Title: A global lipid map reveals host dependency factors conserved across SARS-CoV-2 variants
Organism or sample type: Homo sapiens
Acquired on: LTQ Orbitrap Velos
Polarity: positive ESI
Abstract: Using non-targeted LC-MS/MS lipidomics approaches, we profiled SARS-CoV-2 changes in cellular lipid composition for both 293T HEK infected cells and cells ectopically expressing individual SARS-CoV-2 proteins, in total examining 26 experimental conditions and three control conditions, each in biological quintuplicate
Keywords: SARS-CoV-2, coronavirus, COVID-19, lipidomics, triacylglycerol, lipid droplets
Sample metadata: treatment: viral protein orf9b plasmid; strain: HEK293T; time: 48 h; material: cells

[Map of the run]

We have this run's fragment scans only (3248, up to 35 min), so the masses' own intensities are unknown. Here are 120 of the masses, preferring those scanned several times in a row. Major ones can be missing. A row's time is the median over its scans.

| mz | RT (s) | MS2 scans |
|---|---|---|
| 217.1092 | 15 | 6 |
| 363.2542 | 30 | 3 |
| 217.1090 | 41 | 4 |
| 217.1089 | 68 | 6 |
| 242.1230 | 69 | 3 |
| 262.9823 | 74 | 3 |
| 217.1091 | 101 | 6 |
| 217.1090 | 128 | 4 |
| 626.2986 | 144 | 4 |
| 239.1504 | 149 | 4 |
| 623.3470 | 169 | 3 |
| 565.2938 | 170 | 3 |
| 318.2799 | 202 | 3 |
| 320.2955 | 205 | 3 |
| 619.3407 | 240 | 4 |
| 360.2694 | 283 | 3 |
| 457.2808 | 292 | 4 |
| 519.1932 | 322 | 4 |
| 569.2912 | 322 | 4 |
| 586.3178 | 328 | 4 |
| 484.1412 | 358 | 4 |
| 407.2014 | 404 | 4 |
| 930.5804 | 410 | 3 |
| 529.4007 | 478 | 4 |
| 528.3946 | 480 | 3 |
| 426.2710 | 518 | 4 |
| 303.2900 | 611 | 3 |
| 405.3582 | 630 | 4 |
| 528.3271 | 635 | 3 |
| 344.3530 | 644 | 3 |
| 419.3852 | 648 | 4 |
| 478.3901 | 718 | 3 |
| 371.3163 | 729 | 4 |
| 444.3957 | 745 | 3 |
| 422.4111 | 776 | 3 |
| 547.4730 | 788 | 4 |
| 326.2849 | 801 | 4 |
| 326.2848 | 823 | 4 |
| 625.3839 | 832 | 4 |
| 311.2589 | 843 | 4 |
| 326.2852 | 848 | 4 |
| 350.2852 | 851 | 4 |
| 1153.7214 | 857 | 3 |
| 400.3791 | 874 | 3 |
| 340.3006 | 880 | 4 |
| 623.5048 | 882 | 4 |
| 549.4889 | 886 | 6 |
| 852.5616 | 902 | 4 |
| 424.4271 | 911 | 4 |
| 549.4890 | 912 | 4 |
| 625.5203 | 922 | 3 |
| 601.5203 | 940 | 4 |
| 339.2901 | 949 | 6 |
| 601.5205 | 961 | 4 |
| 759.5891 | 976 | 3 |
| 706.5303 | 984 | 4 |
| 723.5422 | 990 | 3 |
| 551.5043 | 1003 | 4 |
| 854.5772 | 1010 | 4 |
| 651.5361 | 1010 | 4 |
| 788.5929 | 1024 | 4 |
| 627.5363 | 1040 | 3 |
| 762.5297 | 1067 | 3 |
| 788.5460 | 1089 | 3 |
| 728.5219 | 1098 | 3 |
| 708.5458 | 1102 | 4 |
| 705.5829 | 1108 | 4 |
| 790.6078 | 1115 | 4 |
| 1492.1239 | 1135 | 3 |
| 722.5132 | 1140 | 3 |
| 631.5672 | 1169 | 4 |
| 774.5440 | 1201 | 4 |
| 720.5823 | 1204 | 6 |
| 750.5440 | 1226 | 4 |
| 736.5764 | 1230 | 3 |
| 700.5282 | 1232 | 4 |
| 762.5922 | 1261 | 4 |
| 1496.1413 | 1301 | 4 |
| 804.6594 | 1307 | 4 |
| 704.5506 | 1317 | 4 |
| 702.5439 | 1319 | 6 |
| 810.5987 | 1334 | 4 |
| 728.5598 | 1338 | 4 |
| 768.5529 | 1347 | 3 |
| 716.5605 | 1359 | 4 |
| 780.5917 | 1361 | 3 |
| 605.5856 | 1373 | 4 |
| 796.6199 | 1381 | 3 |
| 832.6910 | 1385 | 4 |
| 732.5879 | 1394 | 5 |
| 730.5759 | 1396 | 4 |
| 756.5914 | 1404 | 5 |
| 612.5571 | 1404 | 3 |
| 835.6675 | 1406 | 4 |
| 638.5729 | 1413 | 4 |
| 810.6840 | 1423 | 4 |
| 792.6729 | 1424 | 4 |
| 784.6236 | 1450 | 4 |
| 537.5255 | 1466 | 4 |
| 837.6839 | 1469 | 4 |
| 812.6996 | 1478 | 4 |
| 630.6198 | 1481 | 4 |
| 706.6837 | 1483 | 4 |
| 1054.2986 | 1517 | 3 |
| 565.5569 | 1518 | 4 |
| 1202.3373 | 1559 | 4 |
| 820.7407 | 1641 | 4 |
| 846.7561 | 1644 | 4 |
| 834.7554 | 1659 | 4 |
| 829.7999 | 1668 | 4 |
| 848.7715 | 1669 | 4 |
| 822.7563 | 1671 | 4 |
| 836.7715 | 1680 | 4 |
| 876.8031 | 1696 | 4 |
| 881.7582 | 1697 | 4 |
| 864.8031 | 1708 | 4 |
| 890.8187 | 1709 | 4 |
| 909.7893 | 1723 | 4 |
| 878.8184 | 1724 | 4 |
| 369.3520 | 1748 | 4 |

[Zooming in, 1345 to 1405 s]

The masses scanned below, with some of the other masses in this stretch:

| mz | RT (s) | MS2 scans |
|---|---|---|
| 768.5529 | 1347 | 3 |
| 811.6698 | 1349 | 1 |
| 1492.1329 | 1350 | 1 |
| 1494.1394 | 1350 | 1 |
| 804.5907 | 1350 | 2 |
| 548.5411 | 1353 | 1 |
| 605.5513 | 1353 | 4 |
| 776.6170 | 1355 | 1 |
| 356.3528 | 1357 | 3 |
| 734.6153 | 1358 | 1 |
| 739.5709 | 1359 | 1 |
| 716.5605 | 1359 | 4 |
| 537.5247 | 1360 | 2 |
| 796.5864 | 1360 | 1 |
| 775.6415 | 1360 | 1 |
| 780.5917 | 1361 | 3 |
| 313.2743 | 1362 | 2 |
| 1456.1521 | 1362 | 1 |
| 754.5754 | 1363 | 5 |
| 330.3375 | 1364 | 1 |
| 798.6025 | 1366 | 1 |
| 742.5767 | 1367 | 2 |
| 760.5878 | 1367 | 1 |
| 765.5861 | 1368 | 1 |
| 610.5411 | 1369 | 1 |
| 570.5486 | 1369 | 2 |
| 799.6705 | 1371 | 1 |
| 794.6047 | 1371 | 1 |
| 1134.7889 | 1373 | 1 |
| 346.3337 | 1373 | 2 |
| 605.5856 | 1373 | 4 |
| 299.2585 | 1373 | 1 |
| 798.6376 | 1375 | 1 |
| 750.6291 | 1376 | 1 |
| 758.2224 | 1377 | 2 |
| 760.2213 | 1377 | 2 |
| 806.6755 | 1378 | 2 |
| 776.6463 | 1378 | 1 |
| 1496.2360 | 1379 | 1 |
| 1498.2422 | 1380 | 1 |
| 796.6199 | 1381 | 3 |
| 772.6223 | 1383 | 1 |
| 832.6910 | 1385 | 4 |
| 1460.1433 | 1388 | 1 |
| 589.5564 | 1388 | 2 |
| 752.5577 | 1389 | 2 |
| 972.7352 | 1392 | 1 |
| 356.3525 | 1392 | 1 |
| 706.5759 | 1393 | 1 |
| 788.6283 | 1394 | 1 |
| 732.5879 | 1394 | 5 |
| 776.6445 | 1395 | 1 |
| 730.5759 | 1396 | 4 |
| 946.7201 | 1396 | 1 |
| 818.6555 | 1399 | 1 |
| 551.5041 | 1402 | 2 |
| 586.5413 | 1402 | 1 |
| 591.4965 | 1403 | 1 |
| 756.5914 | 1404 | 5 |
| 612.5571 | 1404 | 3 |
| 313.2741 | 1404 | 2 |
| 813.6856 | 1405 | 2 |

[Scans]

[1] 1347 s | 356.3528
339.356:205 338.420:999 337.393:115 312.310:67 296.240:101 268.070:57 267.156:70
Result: Composition C22H46NO2+; not identified further. Much of the strong signal is not assigned to this ion.

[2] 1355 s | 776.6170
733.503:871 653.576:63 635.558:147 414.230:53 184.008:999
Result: Tentative composition C43H87NO8P+. This scan alone may not settle the call.

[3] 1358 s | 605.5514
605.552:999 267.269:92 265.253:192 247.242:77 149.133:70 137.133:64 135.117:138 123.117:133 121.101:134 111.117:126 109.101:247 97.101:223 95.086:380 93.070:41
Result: Composition C39H73O4+; not identified further. (p = 0.96). Class: Glycerolipids.
Fragment ions: 93.070: C7H9+ | 95.086: C7H11+ | 97.101: C7H13+ | 109.101: C8H13+ | 111.117: C8H15+ | 121.101: C9H13+ | 123.117: C9H15+ | 135.117: C10H15+ | 137.133: C10H17+ | 149.133: C11H17+ | 247.242: C18H31+ | 265.253: C18H33O+ | 267.269: C18H35O+ | 605.552: C39H73O4+ (precursor)

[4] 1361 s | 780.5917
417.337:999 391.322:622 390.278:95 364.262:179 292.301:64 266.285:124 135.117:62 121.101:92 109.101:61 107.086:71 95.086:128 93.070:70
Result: Composition C45H83NO7P+; not identified further. (p = 0.98). Class: Glycerophospholipids.
Fragment ions: 93.070: C7H9+ | 95.086: C7H11+ | 107.086: C8H11+ | 109.101: C8H13+ | 121.101: C9H13+ | 135.117: C10H15+ | 266.285: C18H36N+ | 292.301: C20H38N+ | 364.262: C18H39NO4P+ | 390.278: C20H41NO4P+ | 391.322: C25H43O3+ | 417.337: C27H45O3+

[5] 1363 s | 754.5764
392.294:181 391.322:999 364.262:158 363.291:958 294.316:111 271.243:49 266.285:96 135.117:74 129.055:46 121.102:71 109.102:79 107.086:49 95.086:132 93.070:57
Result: Composition C43H81NO7P+; not identified further. (p = 1.00). Class: Glycerophospholipids.
Fragment ions: 93.070: C7H9+ | 95.086: C7H11+ | 107.086: C8H11+ | 109.102: C8H13+ | 121.102: C9H13+ | 129.055: C6H9O3+ | 135.117: C10H15+ | 266.285: C18H36N+ | 271.243: C20H31+ | 294.316: C20H40N+ | 363.291: C23H39O3+ | 364.262: C18H39NO4P+ | 391.322: C25H43O3+ | 392.294: C20H43NO4P+

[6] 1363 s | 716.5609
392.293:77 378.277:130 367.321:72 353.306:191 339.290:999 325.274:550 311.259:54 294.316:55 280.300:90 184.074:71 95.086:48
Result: Composition C40H79NO7P+; not identified further. (p = 1.00). Class: Glycerophospholipids.
Fragment ions: 95.086: C7H11+ | 184.074: C5H15NO4P+ | 280.300: C19H38N+ | 294.316: C20H40N+ | 311.259: C19H35O3+ | 325.274: C20H37O3+ | 339.290: C21H39O3+ | 353.306: C22H41O3+ | 367.321: C23H43O3+ | 378.277: C19H41NO4P+ | 392.293: C20H43NO4P+

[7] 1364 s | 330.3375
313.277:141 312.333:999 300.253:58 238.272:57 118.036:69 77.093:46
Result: Composition C20H44NO2+; not identified further. Much of the strong signal is not assigned to this ion.

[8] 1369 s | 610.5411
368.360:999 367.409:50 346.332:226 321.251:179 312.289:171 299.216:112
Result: Tentative composition C37H72NO5+. This scan alone may not settle the call.

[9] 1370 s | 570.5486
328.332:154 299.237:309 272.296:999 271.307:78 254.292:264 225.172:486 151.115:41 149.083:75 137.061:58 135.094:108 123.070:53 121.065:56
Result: Tentative composition C35H72NO4+. This scan alone may not settle the call. (p = 0.60).
Fragment ions: 121.065: C8H9O+ | 272.296: C17H38NO+

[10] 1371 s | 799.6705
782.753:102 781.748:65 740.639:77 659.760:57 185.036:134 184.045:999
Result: C46H92N2O6P+; most likely C46H91N2O6P as [M+H]+. No structure assigned. This scan alone may not settle the call. (p = 0.78)

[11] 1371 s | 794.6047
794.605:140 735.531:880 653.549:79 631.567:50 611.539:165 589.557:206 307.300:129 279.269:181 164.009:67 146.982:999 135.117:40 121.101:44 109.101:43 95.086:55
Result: Tentatively the lipid PC O-36:2 (C44H86NO7P, [M+Na]+). (p = 0.64).
Fragment ions: 95.086: C7H11+ | 109.101: C8H13+ | 121.101: C9H13+ | 135.117: C10H15+ | 146.982: C2H5NaO4P+ | 164.009: C2H8NNaO4P+ | 279.269: C19H35O+ | 307.300: C21H39O+ | 589.557: C39H73O3+ | 611.539: C39H72NaO3+ | 735.531: C41H77NaO7P+ (loss of C3H9N) | 794.605: C44H86NNaO7P+ (precursor)

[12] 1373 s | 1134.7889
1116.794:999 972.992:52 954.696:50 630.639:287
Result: Tentative composition C60H112NO18+. This scan alone may not settle the call.

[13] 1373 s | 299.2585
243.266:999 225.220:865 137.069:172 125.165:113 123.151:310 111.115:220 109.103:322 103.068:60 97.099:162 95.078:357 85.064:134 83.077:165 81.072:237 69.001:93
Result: Tentative composition C18H35O3+.

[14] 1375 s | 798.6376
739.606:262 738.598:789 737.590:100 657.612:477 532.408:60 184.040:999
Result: Likely the lipid PC O-38:3 (C46H88NO7P, [M+H]+). This scan alone may not settle the call. (p = 0.85).
Fragment ions: 184.040: C11H6NO2+

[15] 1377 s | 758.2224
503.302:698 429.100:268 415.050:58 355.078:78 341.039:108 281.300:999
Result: Reads as siloxane background ion. This scan alone may not settle the call. (p = 0.93)

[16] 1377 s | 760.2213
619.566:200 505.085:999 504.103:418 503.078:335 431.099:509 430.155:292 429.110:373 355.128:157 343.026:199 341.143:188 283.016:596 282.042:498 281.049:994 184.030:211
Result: Reads as siloxane background ion. This scan alone may not settle the call. (p = 0.93)

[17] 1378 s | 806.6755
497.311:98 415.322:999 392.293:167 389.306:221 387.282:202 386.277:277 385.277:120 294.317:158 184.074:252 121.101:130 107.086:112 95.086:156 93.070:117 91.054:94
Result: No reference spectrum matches. No formula scored well. Fragments with one fitting formula: 121.101 C9H13+, 107.086 C8H11+, 95.086 C7H11+, 93.070 C7H9+, 91.054 C7H7+.

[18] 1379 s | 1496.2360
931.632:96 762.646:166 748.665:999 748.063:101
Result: Tentative composition C84H173N2O14P2+. Another ion of the same compound would help confirm this. Much of the strong signal is not assigned to this ion.

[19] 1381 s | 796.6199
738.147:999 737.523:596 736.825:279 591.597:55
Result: Tentative composition C44H88NNaO7P+. This scan alone may not settle the call. Much of the strong signal is not assigned to this ion.

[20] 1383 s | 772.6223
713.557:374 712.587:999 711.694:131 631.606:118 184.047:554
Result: Tentative composition C44H87NO7P+. This scan alone may not settle the call. Much of the strong signal is not assigned to this ion.

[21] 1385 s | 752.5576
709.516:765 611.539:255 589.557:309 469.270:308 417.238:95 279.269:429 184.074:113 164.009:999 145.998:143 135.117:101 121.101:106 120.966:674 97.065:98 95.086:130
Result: Tentative composition C41H80NNaO7P+. (p = 0.90). Class: Glycerophospholipids. This scan alone may not settle the call.
Fragment ions: 95.086: C7H11+ | 97.065: C6H9O+ | 121.101: C9H13+ | 135.117: C10H15+ | 145.998: C2H6NNaO3P+ | 164.009: C2H8NNaO4P+ | 279.269: C19H35O+ | 417.238: C19H39NaO6P+ | 469.270: C23H43NaO6P+ | 589.557: C39H73O3+ | 611.539: C39H72NaO3+ | 709.516: C39H75NaO7P+ (loss of C2H5N)

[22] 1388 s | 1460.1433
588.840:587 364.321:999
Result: Likely the lipid PE O-36:2 (C41H80NO7P, [2M+H]+). Another ion of the same compound would help confirm this. (p = 0.84).
Fragment ions: 364.321: C23H42NO2+

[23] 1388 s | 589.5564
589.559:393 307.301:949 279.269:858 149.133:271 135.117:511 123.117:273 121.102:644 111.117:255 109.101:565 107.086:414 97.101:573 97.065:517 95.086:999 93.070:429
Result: Composition C39H73O3+; not identified further. (p = 0.99).
Fragment ions: 93.070: C7H9+ | 95.086: C7H11+ | 97.065: C6H9O+ | 97.101: C7H13+ | 107.086: C8H11+ | 109.101: C8H13+ | 111.117: C8H15+ | 121.102: C9H13+ | 123.117: C9H15+ | 135.117: C10H15+ | 149.133: C11H17+ | 279.269: C19H35O+ | 307.301: C21H39O+ | 589.559: C39H73O3+ (precursor)

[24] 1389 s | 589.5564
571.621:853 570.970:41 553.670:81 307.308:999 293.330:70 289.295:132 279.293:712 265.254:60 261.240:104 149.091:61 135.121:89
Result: Tentative composition C39H73O3+. This scan alone may not settle the call. Much of the strong signal is not assigned to this ion.

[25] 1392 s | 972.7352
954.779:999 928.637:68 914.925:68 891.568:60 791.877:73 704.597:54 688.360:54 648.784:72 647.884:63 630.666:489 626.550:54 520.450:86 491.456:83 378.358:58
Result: Tentative composition C54H102NO13+. This scan alone may not settle the call.

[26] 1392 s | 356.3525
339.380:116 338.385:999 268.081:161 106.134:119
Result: Tentative composition C22H46NO2+. Much of the strong signal is not assigned to this ion.

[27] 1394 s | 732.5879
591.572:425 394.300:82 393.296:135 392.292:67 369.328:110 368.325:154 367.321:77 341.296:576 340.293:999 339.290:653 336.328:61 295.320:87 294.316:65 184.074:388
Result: Tentative composition C41H83NO7P+.

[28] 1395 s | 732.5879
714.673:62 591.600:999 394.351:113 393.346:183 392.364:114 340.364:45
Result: Tentative composition C41H83NO7P+. (p = 0.79) Class: Glycerophospholipids. This scan alone may not settle the call.

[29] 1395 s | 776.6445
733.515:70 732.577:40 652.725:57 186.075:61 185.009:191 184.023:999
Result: Tentative composition C44H89NO7P+. The selected precursor is its M+2 isotope peak.

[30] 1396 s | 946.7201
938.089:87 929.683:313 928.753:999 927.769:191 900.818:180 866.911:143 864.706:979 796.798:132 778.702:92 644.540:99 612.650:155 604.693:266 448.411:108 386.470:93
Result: Tentative composition C52H100NO13+. This scan alone may not settle the call.

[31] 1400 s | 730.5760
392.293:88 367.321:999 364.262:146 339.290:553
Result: Composition C41H81NO7P+; not identified further. (p = 0.99). Class: Glycerophospholipids.
Fragment ions: 339.290: C21H39O3+ | 364.262: C18H39NO4P+ | 367.321: C23H43O3+ | 392.293: C20H43NO4P+

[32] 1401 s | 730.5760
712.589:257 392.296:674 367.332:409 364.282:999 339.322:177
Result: Composition C41H81NO7P+; not identified further. This scan alone may not settle the call.

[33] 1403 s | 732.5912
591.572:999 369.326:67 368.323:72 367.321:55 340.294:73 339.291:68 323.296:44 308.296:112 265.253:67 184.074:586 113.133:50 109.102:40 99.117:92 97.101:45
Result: Tentative composition C41H83NO7P+. (p = 0.81). Class: Glycerophospholipids.
Fragment ions: 97.101: C7H13+ | 99.117: C7H15+ | 109.102: C8H13+ | 113.133: C8H17+ | 184.074: C5H15NO4P+ | 265.253: C18H33O+ | 308.296: C20H38NO+ | 323.296: C21H39O2+ | 339.291: C21H39O3+ | 367.321: C23H43O3+ | 591.572: C39H75O3+

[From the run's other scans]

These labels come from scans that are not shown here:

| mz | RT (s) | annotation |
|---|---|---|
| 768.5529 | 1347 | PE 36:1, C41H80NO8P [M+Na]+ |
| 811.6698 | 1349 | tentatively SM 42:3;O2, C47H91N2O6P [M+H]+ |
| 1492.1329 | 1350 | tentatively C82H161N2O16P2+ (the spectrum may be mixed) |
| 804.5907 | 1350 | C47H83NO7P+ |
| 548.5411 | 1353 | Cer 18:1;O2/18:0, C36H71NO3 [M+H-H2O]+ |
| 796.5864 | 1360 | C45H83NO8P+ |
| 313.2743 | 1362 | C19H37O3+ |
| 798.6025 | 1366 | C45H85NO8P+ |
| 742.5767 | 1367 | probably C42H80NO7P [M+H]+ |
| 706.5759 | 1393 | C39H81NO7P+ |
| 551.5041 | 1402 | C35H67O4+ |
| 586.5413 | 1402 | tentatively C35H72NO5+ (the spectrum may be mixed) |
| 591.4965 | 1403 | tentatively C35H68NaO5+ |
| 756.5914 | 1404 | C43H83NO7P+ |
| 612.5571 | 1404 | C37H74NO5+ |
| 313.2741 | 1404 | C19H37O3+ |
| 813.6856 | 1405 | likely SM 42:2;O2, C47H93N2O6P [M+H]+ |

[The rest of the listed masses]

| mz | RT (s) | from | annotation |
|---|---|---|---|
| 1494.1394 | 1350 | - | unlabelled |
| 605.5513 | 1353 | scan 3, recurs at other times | C39H73O4+ (perhaps background, or a peak's tail) |
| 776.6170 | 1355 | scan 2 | tentatively C43H87NO8P+ |
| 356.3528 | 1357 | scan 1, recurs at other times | probably C22H46NO2+ (the spectrum may be mixed) (perhaps background, or a peak's tail) |
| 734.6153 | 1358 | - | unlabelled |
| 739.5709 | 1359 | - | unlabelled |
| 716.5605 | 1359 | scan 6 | C40H79NO7P+ |
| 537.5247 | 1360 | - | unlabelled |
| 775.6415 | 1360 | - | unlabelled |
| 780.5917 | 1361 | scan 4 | C45H83NO7P+ |
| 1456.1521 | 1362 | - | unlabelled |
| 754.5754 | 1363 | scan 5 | C43H81NO7P+ |
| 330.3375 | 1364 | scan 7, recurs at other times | probably C20H44NO2+ (the spectrum may be mixed) (perhaps background, or a peak's tail) |
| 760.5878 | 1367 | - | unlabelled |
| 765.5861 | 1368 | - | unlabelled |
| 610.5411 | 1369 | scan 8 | tentatively C37H72NO5+ |
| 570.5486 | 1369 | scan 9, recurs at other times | tentatively C35H72NO4+ (perhaps background, or a peak's tail) |
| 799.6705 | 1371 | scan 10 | probably C46H91N2O6P [M+H]+ |
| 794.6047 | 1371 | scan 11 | tentatively PC O-36:2, C44H86NO7P [M+Na]+ |
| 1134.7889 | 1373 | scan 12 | tentatively C60H112NO18+ |
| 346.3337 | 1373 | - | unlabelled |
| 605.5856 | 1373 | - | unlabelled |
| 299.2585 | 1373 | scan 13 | tentatively C18H35O3+ |
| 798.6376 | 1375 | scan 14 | likely PC O-38:3, C46H88NO7P [M+H]+ |
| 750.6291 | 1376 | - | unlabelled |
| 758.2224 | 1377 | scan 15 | probably a siloxane background ion |
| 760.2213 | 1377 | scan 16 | probably a siloxane background ion |
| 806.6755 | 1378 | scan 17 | unlabelled |
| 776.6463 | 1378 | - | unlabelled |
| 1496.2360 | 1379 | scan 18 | tentatively C84H173N2O14P2+ (the spectrum may be mixed) |
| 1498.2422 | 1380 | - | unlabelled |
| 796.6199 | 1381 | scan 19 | tentatively C44H88NNaO7P+ (the spectrum may be mixed) |
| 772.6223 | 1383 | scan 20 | tentatively C44H87NO7P+ (the spectrum may be mixed) |
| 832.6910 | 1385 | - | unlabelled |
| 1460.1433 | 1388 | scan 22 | likely PE O-36:2, C41H80NO7P [2M+H]+ |
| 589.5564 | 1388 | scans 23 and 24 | C39H73O3+ |
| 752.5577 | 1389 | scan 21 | tentatively C41H80NNaO7P+ |
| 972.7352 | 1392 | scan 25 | tentatively C54H102NO13+ |
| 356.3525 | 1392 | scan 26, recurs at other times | tentatively C22H46NO2+ (the spectrum may be mixed) (perhaps background, or a peak's tail) |
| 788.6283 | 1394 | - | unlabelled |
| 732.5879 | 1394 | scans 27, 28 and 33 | tentatively C41H83NO7P+ |
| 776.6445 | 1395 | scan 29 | perhaps an isotope peak of C44H89NO7P+ |
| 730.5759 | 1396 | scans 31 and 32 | C41H81NO7P+ |
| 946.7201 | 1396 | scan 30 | tentatively C52H100NO13+ |
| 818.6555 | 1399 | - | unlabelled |